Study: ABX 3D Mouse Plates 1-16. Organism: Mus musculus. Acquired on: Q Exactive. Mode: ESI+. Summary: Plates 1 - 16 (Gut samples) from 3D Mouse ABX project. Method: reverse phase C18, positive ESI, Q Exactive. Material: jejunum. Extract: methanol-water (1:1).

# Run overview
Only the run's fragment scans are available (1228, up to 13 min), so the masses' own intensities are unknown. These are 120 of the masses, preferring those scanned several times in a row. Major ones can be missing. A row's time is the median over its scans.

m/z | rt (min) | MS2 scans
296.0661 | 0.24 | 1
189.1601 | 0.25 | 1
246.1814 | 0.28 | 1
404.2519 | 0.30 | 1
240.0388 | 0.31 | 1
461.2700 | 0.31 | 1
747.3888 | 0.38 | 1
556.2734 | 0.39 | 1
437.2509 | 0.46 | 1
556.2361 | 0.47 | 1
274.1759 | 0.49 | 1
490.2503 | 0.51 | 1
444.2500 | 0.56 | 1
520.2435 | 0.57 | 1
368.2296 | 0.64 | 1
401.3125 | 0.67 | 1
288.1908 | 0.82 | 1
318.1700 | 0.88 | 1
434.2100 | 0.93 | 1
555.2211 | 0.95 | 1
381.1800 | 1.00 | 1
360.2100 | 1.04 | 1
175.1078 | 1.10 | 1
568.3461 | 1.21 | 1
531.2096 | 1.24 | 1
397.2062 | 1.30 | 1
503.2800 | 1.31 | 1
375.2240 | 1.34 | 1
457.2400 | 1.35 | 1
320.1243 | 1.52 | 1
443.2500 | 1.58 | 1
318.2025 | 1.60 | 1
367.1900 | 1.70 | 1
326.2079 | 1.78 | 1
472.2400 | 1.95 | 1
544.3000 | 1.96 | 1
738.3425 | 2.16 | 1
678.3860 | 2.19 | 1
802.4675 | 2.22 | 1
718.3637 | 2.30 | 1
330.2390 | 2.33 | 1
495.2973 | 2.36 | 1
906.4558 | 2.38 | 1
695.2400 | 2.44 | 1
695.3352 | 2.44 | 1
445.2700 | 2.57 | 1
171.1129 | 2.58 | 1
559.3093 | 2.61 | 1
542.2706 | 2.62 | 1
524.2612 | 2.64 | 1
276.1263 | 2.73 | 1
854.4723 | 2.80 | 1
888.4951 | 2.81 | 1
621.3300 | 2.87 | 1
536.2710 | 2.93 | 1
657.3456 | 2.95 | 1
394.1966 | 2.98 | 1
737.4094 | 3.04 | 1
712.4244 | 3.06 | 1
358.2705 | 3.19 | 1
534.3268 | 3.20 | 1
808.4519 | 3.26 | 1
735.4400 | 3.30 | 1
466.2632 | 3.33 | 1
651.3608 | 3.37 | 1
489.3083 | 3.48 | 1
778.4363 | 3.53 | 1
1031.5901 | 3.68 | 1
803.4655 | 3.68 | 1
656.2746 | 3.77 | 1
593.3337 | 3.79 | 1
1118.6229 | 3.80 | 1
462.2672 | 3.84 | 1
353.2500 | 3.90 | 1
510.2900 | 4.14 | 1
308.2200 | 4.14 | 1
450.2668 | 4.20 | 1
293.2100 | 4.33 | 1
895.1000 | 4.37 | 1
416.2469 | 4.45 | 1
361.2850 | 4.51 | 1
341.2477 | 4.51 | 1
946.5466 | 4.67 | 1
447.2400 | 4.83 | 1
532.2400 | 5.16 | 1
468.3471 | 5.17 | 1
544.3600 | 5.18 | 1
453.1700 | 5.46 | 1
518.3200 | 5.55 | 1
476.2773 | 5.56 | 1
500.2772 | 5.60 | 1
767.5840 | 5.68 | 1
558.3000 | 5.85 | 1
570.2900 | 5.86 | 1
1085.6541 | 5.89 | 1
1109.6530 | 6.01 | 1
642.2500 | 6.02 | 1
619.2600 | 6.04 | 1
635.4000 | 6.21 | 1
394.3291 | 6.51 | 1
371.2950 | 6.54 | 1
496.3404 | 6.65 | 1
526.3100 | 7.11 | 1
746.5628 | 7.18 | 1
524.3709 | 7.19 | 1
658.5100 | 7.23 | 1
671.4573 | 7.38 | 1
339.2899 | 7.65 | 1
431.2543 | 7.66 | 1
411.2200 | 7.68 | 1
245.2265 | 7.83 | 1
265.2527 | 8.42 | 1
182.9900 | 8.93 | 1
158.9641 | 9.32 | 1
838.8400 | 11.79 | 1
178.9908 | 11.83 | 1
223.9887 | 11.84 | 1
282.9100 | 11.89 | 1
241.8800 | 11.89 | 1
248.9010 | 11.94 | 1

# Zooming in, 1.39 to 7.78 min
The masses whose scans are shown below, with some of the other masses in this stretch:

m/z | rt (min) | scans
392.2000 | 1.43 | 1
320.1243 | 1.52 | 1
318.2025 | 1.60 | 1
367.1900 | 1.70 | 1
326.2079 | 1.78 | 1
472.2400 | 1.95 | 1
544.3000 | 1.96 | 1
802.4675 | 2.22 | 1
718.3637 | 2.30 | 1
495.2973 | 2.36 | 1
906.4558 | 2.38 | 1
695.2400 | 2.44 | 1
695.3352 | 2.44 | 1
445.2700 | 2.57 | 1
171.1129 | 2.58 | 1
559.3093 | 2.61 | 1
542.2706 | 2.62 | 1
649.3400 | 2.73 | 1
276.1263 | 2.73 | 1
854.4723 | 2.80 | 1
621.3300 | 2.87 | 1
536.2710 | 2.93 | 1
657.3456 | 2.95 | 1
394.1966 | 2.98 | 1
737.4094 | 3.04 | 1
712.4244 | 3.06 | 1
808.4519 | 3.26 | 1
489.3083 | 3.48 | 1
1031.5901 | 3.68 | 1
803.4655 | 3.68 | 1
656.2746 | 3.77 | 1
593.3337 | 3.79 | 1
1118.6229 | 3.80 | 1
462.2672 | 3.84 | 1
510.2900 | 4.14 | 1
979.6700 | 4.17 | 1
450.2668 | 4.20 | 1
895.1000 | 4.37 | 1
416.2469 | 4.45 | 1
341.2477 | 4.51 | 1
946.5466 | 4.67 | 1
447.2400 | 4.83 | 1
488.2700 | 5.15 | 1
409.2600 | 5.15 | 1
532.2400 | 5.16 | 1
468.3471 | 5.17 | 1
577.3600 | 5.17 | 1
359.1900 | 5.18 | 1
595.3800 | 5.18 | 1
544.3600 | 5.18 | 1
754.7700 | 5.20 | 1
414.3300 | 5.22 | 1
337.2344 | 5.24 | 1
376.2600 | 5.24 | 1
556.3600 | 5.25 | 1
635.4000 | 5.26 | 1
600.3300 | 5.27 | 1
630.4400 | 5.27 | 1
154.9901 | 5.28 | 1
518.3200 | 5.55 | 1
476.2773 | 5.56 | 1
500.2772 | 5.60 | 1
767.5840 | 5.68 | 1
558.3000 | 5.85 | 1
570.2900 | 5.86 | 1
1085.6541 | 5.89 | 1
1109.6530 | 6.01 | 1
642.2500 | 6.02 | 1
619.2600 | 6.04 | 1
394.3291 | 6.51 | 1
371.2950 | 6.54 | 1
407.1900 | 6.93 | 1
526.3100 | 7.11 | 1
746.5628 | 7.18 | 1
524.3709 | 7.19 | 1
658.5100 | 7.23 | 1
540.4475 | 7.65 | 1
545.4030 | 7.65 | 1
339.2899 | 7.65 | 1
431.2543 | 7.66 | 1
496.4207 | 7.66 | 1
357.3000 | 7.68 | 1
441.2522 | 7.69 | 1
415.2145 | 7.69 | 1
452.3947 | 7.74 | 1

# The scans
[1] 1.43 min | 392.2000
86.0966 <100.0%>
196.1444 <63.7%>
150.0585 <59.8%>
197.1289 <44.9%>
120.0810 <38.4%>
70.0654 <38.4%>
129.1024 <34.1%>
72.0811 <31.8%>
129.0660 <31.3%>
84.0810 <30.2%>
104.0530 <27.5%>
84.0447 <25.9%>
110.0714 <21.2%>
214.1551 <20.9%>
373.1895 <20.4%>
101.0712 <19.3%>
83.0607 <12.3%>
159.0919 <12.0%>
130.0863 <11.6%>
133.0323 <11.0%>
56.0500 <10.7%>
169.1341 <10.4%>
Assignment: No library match. Tentative formulas, best first: C20H30N3O3S+ 0.49. Small ions: 169.1341 C9H17N2O+, 159.0919 C10H11N2+, 130.0863 C6H12NO2+, 129.0660 C5H9N2O2+, 120.0810 C8H10N+, 110.0714 C5H8N3+, 101.0712 C4H9N2O+, 86.0966 C5H12N+, 84.0810 C5H10N+, 84.0447 C4H6NO+, 83.0607 C4H7N2+, 72.0811 C4H10N+, 70.0654 C4H8N+, 56.0500 C3H6N+. Commonly read as 120.0810 (phenylalanine immonium), 110.0714 (histidine immonium), 86.0966 (leucine or isoleucine immonium), though other structures fit.

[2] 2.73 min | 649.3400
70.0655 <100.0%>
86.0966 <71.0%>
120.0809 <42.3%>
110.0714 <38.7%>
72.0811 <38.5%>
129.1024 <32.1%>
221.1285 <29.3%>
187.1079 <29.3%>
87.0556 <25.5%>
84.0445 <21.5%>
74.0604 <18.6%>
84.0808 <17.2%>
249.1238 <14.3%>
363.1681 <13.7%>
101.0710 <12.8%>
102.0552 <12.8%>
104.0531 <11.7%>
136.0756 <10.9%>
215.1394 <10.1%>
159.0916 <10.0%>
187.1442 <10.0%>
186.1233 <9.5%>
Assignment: Tentative composition C27H49N6O12+. Another ion of the same compound would help confirm this. Confidence 0.55.
Assigned peaks:
- 70.0655: C4H8N+
- 72.0811: C4H10N+
- 74.0604: C3H8NO+
- 84.0445: C4H6NO+
- 84.0808: C5H10N+
- 86.0966: C5H12N+
- 87.0556: C3H7N2O+
- 101.0710: C4H9N2O+
- 102.0552: C4H8NO2+
- 110.0714: C5H8N3+
- 120.0809: C8H10N+
- 136.0756: C8H10NO+
- 159.0916: C10H11N2+
- 186.1233: C8H16N3O2+
- 187.1079: C8H15N2O3+
- 187.1442: C9H19N2O2+
- 215.1394: C10H19N2O3+
- 221.1285: C12H17N2O2+
- 249.1238: C13H17N2O3+
- 363.1681: C19H25NO6+•

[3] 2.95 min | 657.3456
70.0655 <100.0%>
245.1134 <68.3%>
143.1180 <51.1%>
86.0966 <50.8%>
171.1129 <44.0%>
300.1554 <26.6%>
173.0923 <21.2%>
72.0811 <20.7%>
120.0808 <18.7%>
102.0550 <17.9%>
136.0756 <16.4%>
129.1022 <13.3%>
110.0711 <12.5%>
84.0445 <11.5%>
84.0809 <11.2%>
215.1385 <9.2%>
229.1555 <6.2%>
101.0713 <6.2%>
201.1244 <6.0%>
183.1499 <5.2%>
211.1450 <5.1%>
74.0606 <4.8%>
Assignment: Tentative composition C29H49N6O11+. Confidence 0.58.
Assigned peaks:
- 70.0655: C4H8N+
- 72.0811: C4H10N+
- 74.0606: C3H8NO+
- 84.0445: C4H6NO+
- 84.0809: C5H10N+
- 86.0966: C5H12N+
- 101.0713: C4H9N2O+
- 102.0550: C4H8NO2+
- 110.0711: C5H8N3+
- 120.0808: C8H10N+
- 136.0756: C8H10NO+
- 143.1180: C7H15N2O+
- 171.1129: C8H15N2O2+
- 173.0923: C7H13N2O3+
- 183.1499: C10H19N2O+
- 201.1244: C9H17N2O3+
- 211.1450: C11H19N2O2+
- 215.1385: C10H19N2O3+
- 229.1555: C11H21N2O3+
- 245.1134: C10H17N2O5+
- 300.1554: C13H22N3O5+

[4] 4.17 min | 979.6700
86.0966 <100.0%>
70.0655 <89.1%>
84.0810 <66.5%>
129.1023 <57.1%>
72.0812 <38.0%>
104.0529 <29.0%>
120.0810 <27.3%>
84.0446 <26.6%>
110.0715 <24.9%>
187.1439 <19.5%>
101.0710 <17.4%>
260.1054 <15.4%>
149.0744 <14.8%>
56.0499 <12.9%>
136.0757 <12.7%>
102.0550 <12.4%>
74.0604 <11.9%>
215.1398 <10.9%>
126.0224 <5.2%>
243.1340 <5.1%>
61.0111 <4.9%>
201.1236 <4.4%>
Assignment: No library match. No confident formula. Small ions: 136.0757 C8H10NO+, 120.0810 C8H10N+, 110.0715 C5H8N3+, 102.0550 C4H8NO2+, 101.0710 C4H9N2O+, 86.0966 C5H12N+, 84.0810 C5H10N+, 84.0446 C4H6NO+, 74.0604 C3H8NO+, 72.0812 C4H10N+, 70.0655 C4H8N+, 56.0499 C3H6N+. Commonly read as 120.0810 (phenylalanine immonium), 110.0715 (histidine immonium), 86.0966 (leucine or isoleucine immonium), though other structures fit.

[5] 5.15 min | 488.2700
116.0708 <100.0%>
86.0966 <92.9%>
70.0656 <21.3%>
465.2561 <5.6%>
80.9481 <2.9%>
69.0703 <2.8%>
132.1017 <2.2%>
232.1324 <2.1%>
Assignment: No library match. No confident formula. Small ions: 116.0708 C5H10NO2+, 86.0966 C5H12N+, 70.0656 C4H8N+. Commonly read as 86.0966 (leucine or isoleucine immonium), 70.0656 (proline immonium), though other structures fit.

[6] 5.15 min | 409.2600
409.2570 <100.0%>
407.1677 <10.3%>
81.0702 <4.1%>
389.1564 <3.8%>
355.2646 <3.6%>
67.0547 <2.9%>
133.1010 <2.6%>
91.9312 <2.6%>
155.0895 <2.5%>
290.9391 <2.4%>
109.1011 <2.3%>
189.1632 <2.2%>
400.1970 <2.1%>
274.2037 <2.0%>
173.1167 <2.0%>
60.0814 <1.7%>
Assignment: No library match. No confident formula. Small ions: 133.1010 C10H13+, 109.1011 C8H13+, 81.0702 C6H9+, 67.0547 C5H7+, 60.0814 C3H10N+.

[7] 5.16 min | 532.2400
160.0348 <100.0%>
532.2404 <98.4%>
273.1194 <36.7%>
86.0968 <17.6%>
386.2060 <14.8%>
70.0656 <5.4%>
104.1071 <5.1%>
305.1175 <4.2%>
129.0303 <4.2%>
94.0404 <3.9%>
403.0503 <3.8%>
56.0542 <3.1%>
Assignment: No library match. No confident formula. Small ions: 104.1071 C5H14NO+, 86.0968 C5H12N+, 70.0656 C4H8N+. Commonly read as 86.0968 (leucine or isoleucine immonium), though other structures fit.

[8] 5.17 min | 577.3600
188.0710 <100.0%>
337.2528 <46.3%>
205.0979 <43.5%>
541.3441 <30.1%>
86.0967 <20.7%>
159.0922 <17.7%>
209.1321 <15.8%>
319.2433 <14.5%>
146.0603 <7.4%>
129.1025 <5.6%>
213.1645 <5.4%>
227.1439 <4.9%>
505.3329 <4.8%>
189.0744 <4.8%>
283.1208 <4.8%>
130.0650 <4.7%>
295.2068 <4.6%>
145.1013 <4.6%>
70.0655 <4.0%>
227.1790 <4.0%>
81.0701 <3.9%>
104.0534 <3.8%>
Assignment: Tentatively the lipid PC 20:3 (C28H50NO8P, [M+NH4]+). Another ion of the same compound would help confirm this. Confidence 0.57.
Assigned peaks:
- 86.0967: C5H12N+
- 130.0650: C9H8N+
- 145.1013: C11H13+
- 146.0603: C9H8NO+
- 159.0922: C10H11N2+
- 188.0710: C11H10NO2+
- 205.0979: C11H13N2O2+
- 209.1321: C16H17+
- 213.1645: C16H21+
- 227.1439: C16H19O+
- 283.1208: C13H20N2O3P+
- 295.2068: C21H27O+

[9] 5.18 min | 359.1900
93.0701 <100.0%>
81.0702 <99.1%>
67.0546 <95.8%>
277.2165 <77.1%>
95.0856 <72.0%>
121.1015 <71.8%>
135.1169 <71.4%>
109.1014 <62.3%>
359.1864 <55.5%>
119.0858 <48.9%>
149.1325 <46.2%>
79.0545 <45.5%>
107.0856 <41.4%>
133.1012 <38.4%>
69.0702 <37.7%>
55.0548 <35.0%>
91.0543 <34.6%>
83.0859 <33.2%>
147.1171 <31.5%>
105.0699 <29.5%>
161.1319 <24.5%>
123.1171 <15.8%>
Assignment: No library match. Tentative formulas, best first: C19H27N4OS+ 0.16; C14H31O10+ 0.09. Small ions: 149.1325 C11H17+, 147.1171 C11H15+, 135.1169 C10H15+, 133.1012 C10H13+, 123.1171 C9H15+, 121.1015 C9H13+, 119.0858 C9H11+, 109.1014 C8H13+, 107.0856 C8H11+, 105.0699 C8H9+, 95.0856 C7H11+, 93.0701 C7H9+, 91.0543 C7H7+, 83.0859 C6H11+, 81.0702 C6H9+, 79.0545 C6H7+, 69.0702 C5H9+, 67.0546 C5H7+, 55.0548 C4H7+. Commonly read as 91.0543 (benzyl or tropylium), though other structures fit.

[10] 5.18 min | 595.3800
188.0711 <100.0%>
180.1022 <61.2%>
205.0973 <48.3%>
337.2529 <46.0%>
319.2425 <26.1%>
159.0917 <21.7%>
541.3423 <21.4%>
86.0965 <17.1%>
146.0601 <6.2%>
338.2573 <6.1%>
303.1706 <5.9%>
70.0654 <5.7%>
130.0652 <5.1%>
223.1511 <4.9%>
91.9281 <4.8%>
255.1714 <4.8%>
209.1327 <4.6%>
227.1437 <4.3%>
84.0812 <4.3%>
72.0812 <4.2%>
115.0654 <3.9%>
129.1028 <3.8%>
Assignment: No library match. No confident formula. Small ions: 159.0917 C10H11N2+, 130.0652 C9H8N+, 86.0965 C5H12N+, 70.0654 C4H8N+. Commonly read as 159.0917 (tryptophan immonium), 86.0965 (leucine or isoleucine immonium), though other structures fit.

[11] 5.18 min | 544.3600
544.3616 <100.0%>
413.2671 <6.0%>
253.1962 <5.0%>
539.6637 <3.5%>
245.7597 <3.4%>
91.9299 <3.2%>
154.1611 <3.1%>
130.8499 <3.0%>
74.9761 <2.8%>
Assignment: Tentative composition C30H51NNaO6+. This scan alone may not settle the call.

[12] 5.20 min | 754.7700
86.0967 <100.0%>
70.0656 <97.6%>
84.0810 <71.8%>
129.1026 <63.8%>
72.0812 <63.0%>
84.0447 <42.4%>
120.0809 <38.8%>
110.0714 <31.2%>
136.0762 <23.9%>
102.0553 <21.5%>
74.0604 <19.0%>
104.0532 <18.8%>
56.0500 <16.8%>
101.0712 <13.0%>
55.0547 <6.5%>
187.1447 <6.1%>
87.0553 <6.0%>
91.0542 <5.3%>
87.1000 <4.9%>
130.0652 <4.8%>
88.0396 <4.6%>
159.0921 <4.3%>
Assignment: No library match. No confident formula. Small ions: 136.0762 C8H10NO+, 120.0809 C8H10N+, 110.0714 C5H8N3+, 102.0553 C4H8NO2+, 101.0712 C4H9N2O+, 91.0542 C7H7+, 87.0553 C3H7N2O+, 86.0967 C5H12N+, 84.0810 C5H10N+, 84.0447 C4H6NO+, 74.0604 C3H8NO+, 72.0812 C4H10N+, 70.0656 C4H8N+, 56.0500 C3H6N+, 55.0547 C4H7+. Commonly read as 136.0762 (tyrosine immonium), 120.0809 (phenylalanine immonium), 110.0714 (histidine immonium), though other structures fit.

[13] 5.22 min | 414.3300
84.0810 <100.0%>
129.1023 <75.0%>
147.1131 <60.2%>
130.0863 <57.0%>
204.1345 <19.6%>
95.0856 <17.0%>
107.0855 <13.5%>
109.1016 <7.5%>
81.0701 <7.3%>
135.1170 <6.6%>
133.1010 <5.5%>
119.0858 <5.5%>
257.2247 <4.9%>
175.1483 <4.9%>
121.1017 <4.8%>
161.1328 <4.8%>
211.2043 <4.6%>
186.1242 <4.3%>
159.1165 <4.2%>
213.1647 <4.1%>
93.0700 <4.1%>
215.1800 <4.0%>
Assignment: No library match. No confident formula. Small ions: 147.1131 C6H15N2O2+, 135.1170 C10H15+, 133.1010 C10H13+, 130.0863 C6H12NO2+, 119.0858 C9H11+, 109.1016 C8H13+, 107.0855 C8H11+, 95.0856 C7H11+, 84.0810 C5H10N+, 81.0701 C6H9+. Commonly read as 84.0810 (lysine or pipecolate immonium), though other structures fit.

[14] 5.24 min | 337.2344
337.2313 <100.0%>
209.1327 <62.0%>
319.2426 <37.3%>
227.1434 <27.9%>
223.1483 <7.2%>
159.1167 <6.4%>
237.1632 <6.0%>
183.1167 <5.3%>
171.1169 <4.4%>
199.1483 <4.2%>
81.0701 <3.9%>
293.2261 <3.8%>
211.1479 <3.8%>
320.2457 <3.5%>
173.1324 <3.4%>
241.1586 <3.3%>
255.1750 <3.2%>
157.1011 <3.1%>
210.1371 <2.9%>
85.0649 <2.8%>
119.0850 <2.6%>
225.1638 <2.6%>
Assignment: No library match. No confident formula. Small ions: 81.0701 C6H9+.

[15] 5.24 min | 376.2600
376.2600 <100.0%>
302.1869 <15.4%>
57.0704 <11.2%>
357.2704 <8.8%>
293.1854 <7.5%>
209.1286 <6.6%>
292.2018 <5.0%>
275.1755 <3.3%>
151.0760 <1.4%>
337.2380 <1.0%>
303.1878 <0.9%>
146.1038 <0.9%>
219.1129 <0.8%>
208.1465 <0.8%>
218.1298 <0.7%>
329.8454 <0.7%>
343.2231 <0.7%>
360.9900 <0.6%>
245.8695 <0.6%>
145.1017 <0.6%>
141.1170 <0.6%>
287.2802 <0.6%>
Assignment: Likely CC(C)(C)C(=O)Nc1cc(NC(=O)C(C)(C)C)cc(NC(=O)C(C)(C)C)c1 (C21H33N3O3, [M+H]+). Confidence 0.72.
Possible structures for C21H33N3O3 [M+H]+ (probability):
- 0.72 CC(C)(C)C(=O)Nc1cc(NC(=O)C(C)(C)C)cc(NC(=O)C(C)(C)C)c1
- 0.28 none of these
Assigned peaks:
- 57.0704: C4H9+ (*C(C)(C)C)
- 151.0760: C9H11O2+
- 209.1286: C11H17N2O2+
- 218.1298: C12H16N3O+
- 219.1129: C12H15N2O2+
- 275.1755: C16H23N2O2+ (*c1cc(NC(=O)C(C)(C)C)cc(NC(=O)C(C)(C)C)c1)
- 292.2018: C16H26N3O2+ (*Nc1cc(NC(=O)C(C)(C)C)cc(NC(=O)C(C)(C)C)c1)
- 293.1854: C16H25N2O3+ (loss of C5H9N)
- 302.1869: C17H24N3O2+ (loss of C4H10O)
- 376.2600: C21H34N3O3+ (precursor)

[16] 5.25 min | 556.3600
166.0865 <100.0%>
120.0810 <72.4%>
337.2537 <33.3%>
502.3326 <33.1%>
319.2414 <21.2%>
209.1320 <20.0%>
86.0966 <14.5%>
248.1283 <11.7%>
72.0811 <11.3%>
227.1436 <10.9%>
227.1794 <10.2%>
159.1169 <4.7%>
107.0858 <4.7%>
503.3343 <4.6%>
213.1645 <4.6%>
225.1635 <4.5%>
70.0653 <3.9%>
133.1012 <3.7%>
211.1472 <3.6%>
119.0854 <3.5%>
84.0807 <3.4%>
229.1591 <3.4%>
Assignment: [M+H]+ of C33H49NO6; best candidate, uncertain: Phe-CA, CC(CCC(=O)NC(Cc1ccccc1)C(=O)O)C1CCC2C3C(O)CC4CC(O)CCC4(C)C3CC(O)C12C. Confidence 0.52. Likely class: Steroids and steroid derivatives.
Possible structures for C33H49NO6 [M+H]+ (probability):
- 0.52 Phe-CA, CC(CCC(=O)NC(Cc1ccccc1)C(=O)O)C1CCC2C3C(O)CC4CC(O)CCC4(C)C3CC(O)C12C
- 0.48 none of these
Assigned peaks:
- 72.0811: C4H10N+
- 86.0966: C5H12N+
- 107.0858: C8H11+
- 120.0810: C8H10N+
- 159.1169: C12H15+
- 166.0865: C9H12NO2+
- 209.1320: C16H17+
- 213.1645: C16H21+
- 225.1635: C17H21+
- 227.1436: C16H19O+
- 227.1794: C17H23+
- 248.1283: C14H18NO3+
- 319.2414: C24H31+
- 337.2537: C24H33O+
- 502.3326: C33H44NO3+ (loss of 3 H2O)

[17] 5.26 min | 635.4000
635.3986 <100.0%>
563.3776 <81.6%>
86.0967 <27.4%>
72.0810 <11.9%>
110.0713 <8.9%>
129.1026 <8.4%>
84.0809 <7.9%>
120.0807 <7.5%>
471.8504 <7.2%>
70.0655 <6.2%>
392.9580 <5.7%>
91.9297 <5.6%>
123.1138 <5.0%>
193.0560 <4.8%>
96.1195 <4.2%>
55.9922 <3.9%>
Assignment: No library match. No confident formula. Small ions: 120.0807 C8H10N+, 110.0713 C5H8N3+, 86.0967 C5H12N+, 84.0809 C5H10N+, 72.0810 C4H10N+, 70.0655 C4H8N+. Commonly read as 86.0967 (leucine or isoleucine immonium), though other structures fit.

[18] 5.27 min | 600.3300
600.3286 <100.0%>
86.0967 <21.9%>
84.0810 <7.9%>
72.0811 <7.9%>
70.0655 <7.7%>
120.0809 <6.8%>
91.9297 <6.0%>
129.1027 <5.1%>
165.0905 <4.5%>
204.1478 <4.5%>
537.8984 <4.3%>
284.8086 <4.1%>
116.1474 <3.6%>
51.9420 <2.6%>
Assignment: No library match. No confident formula. Small ions: 120.0809 C8H10N+, 86.0967 C5H12N+, 84.0810 C5H10N+, 72.0811 C4H10N+, 70.0655 C4H8N+. Commonly read as 120.0809 (phenylalanine immonium), 86.0967 (leucine or isoleucine immonium), 84.0810 (lysine or pipecolate immonium), though other structures fit.

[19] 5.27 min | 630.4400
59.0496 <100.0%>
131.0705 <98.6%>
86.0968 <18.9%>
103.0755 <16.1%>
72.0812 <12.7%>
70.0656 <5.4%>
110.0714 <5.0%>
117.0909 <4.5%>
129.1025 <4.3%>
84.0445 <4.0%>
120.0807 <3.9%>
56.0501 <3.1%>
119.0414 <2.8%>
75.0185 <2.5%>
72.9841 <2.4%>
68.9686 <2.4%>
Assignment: Tentative composition C30H64NO12+. Confidence 0.57.
Possible structures for C30H60O12 [M+NH4]+ (probability):
- 0.07 CC(O)COC(C)COC(C)COC(C)COC(C)COC(C)COC(C)COC(C)COC(C)COC(C)C(=O)O (in silico)
- 0.04 CC(O)COC(C)COC(C)COC(C)COC(C)COC(C)COC(C)COC(C)COC(C)COCCC(=O)O
- 0.89 none of these
Assigned peaks:
- 59.0496: C3H7O+
- 103.0755: C5H11O2+
- 117.0909: C6H13O2+
- 131.0705: C6H11O3+

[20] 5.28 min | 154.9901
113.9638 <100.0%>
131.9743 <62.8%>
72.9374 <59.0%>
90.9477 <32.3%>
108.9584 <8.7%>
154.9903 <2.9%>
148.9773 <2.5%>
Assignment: Reads as inorganic or metal-containing ion. Confidence 0.80.

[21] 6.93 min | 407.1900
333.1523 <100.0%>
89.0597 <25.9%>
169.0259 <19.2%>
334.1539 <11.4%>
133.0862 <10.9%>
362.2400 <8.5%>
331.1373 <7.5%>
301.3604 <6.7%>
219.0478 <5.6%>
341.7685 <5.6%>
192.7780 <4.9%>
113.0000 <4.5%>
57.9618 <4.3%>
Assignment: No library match. No confident formula. Small ions: 133.0862 C6H13O3+, 89.0597 C4H9O2+. Commonly read as 89.0597 (polyethylene glycol unit), though other structures fit.

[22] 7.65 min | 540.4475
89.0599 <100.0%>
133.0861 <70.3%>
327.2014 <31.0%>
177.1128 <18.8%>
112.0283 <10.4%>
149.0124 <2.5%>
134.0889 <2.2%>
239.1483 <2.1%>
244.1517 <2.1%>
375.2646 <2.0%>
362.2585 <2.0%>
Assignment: [M+NH4]+ of C28H58O8; a weak lead is CCCCCCCCCCCCCCOCCOCCOCCOCCOCCOCCOCCO or something close to it. Confidence 0.60.
Assigned peaks:
- 327.2014: C14H31O8+

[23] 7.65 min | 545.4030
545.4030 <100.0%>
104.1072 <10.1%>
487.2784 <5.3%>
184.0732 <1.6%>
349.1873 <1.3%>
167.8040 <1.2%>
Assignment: Appears at about the same time as scan 22, and together they fit one molecule, C28H58O8, as [M+NH4]+ there and [M+Na]+ here. So this ion is probably C28H58NaO8+.

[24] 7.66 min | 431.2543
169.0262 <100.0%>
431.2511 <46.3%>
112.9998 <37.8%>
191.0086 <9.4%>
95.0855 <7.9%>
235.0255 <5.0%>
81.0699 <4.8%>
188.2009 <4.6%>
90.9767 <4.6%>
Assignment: Tentative composition C24H35N2O5+. This scan alone may not settle the call. Much of the strong signal is not assigned to this ion.

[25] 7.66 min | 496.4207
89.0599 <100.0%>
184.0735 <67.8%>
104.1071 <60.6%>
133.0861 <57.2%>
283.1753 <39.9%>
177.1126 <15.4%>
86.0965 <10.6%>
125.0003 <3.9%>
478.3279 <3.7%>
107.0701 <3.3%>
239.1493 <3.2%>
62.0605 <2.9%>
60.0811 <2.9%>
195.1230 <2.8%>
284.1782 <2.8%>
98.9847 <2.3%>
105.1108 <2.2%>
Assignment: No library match. No confident formula. Small ions: 133.0861 C6H13O3+, 104.1071 C5H14NO+, 89.0599 C4H9O2+, 86.0965 C5H12N+. Commonly read as 133.0861 (polyethylene glycol unit), 104.1071 (choline), 89.0599 (polyethylene glycol unit), though other structures fit.

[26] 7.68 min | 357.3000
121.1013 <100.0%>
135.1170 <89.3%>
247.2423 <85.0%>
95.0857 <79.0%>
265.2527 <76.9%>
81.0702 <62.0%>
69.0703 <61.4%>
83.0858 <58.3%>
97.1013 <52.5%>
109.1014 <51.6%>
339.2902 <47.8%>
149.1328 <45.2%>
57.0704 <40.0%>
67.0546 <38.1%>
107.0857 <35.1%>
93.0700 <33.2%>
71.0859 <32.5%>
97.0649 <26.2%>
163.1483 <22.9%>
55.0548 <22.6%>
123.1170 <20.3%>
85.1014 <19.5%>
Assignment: Tentatively the lipid MG 18:1 (C21H40O4, [M+H]+). Confidence 0.51.
Assigned peaks:
- 55.0548: C4H7+
- 57.0704: C4H9+
- 67.0546: C5H7+
- 69.0703: C5H9+
- 71.0859: C5H11+
- 81.0702: C6H9+
- 83.0858: C6H11+
- 85.1014: C6H13+
- 93.0700: C7H9+
- 95.0857: C7H11+
- 97.0649: C6H9O+
- 97.1013: C7H13+
- 107.0857: C8H11+
- 109.1014: C8H13+
- 121.1013: C9H13+
- 123.1170: C9H15+
- 135.1170: C10H15+
- 149.1328: C11H17+
- 163.1483: C12H19+
- 247.2423: C18H31+
- 265.2527: C18H33O+ (loss of C3H8O3)
- 339.2902: C21H39O3+ (loss of H2O)

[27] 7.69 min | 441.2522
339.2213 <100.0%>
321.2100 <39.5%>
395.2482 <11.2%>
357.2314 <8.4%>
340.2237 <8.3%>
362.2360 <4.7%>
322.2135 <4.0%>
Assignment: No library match. Tentative formulas, best first: C20H43O6P2+ 0.28; C21H37N4O4S+ 0.16. Neutral losses: CH2O2 to 395.2482.

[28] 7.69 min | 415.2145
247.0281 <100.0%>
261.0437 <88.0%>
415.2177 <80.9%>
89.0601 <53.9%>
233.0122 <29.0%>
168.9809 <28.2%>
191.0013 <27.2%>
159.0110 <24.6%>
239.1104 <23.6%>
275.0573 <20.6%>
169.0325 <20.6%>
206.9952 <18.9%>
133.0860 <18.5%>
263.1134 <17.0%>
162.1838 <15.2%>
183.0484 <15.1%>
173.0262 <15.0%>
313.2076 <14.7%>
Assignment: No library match. Tentative formulas, best first: C21H35O6S+ 0.27. Small ions: 133.0860 C6H13O3+, 89.0601 C4H9O2+. Commonly read as 133.0860 (polyethylene glycol unit), 89.0601 (polyethylene glycol unit), though other structures fit.

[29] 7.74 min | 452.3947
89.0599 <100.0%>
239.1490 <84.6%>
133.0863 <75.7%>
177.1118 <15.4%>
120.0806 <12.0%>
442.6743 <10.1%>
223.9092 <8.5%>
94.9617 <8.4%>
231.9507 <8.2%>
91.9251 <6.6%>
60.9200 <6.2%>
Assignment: Likely CCCCCCCCCCCCCCOCCOCCOCCOCCOCCO or a close isomer (C24H50O6, [M+NH4]+). Confidence 0.73. Likely class: Organooxygen compounds.
Assigned peaks:
- 239.1490: C10H23O6+

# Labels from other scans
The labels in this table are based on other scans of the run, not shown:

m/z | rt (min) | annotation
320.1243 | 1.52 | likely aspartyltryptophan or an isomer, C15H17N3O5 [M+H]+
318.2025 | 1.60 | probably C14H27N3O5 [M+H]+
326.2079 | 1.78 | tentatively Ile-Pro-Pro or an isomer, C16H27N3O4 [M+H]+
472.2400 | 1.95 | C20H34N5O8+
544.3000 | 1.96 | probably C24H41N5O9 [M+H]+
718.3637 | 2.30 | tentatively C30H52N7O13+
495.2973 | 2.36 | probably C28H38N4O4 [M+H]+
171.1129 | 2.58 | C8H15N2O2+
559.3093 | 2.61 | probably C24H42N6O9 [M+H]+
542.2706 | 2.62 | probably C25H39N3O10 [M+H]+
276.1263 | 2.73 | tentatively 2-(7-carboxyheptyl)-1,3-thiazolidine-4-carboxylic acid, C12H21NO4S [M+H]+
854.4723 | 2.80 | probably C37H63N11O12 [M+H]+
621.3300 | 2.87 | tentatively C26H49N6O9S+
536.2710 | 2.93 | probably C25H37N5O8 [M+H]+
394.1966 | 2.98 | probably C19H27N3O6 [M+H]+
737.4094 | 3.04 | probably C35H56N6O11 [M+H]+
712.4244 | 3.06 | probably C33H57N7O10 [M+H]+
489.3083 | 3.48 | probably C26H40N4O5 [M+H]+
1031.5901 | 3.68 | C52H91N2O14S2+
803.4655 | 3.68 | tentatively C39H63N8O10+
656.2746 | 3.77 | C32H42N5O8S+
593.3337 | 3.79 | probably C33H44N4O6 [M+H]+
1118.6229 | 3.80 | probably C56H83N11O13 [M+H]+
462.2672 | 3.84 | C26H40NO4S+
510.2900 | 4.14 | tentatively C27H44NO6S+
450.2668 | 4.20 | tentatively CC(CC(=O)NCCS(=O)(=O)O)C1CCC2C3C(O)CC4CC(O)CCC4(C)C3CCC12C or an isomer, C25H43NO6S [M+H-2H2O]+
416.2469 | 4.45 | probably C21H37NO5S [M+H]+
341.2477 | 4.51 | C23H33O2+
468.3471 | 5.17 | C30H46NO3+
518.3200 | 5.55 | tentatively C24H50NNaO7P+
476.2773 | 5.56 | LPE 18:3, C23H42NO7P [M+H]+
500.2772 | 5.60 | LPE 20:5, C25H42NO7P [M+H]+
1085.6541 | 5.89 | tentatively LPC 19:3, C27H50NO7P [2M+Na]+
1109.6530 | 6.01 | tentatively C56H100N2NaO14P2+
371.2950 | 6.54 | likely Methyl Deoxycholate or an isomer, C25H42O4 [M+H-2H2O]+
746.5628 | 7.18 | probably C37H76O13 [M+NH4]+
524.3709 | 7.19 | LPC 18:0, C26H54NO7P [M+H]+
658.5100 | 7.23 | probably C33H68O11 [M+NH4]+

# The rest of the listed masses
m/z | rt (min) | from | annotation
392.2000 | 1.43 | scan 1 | unlabelled
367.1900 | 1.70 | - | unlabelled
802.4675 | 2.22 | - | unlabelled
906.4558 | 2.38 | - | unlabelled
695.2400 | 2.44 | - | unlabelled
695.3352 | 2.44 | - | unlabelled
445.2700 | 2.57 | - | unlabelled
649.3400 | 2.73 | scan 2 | tentatively C27H49N6O12+
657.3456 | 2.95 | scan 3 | tentatively C29H49N6O11+
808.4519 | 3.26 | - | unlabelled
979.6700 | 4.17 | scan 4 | unlabelled
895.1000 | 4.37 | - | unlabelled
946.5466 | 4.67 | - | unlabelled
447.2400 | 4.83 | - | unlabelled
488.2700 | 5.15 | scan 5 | unlabelled
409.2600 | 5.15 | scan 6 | unlabelled
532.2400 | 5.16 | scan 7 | unlabelled
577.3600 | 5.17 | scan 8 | tentatively PC 20:3, C28H50NO8P [M+NH4]+
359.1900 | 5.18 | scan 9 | unlabelled
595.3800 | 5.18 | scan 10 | unlabelled
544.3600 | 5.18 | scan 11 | tentatively C30H51NNaO6+
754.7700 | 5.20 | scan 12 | unlabelled
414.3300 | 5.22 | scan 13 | unlabelled
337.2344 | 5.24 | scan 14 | unlabelled
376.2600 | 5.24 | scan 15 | likely CC(C)(C)C(=O)Nc1cc(NC(=O)C(C)(C)C)cc(NC(=O)C(C)(C)C)c1, C21H33N3O3 [M+H]+, usually a lab contaminant
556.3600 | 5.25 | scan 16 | tentatively Phe-CA, C33H49NO6 [M+H]+
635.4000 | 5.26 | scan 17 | unlabelled
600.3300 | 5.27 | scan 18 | unlabelled
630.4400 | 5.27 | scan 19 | tentatively C30H64NO12+
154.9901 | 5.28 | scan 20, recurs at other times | probably an inorganic or metal-containing ion (perhaps background, or a peak's tail)
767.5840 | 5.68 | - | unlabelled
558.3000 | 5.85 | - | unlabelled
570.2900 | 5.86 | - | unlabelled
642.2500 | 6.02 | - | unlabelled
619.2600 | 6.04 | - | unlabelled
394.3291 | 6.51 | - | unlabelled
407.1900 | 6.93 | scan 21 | unlabelled
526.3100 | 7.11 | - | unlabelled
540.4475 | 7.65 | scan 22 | tentatively CCCCCCCCCCCCCCOCCOCCOCCOCCOCCOCCOCCO or an isomer, C28H58O8 [M+NH4]+, usually a lab contaminant
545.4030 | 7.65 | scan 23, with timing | probably [M+Na]+ of the molecule that gives 540.4475 (tentatively CCCCCCCCCCCCCCOCCOCCOCCOCCOCCOCCOCCO or an isomer), usually a lab contaminant
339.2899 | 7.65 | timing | probably [M+H-H2O]+ of the molecule that gives 357.3000 (tentatively MG 18:1)
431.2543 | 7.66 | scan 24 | tentatively C24H35N2O5+ (the spectrum may be mixed)
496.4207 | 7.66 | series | likely an ethoxylated polymer, one of a series 44.026 Da apart in neutral mass
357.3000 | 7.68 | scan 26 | tentatively MG 18:1, C21H40O4 [M+H]+
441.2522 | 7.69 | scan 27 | unlabelled
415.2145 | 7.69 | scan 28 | unlabelled
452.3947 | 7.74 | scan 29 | likely CCCCCCCCCCCCCCOCCOCCOCCOCCOCCO or an isomer, C24H50O6 [M+NH4]+, usually a lab contaminant

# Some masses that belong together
- At 7.65 min, 2 masses probably come from one molecule, tentatively CCCCCCCCCCCCCCOCCOCCOCCOCCOCCOCCOCCO or an isomer (C28H58O8), usually a lab contaminant: 540.4475 [M+NH4]+ and 545.4030 [M+Na]+.
- At 7.68 min, 2 masses probably come from one molecule, tentatively MG 18:1 (C21H40O4): 357.3000 [M+H]+ and 339.2899 [M+H-H2O]+.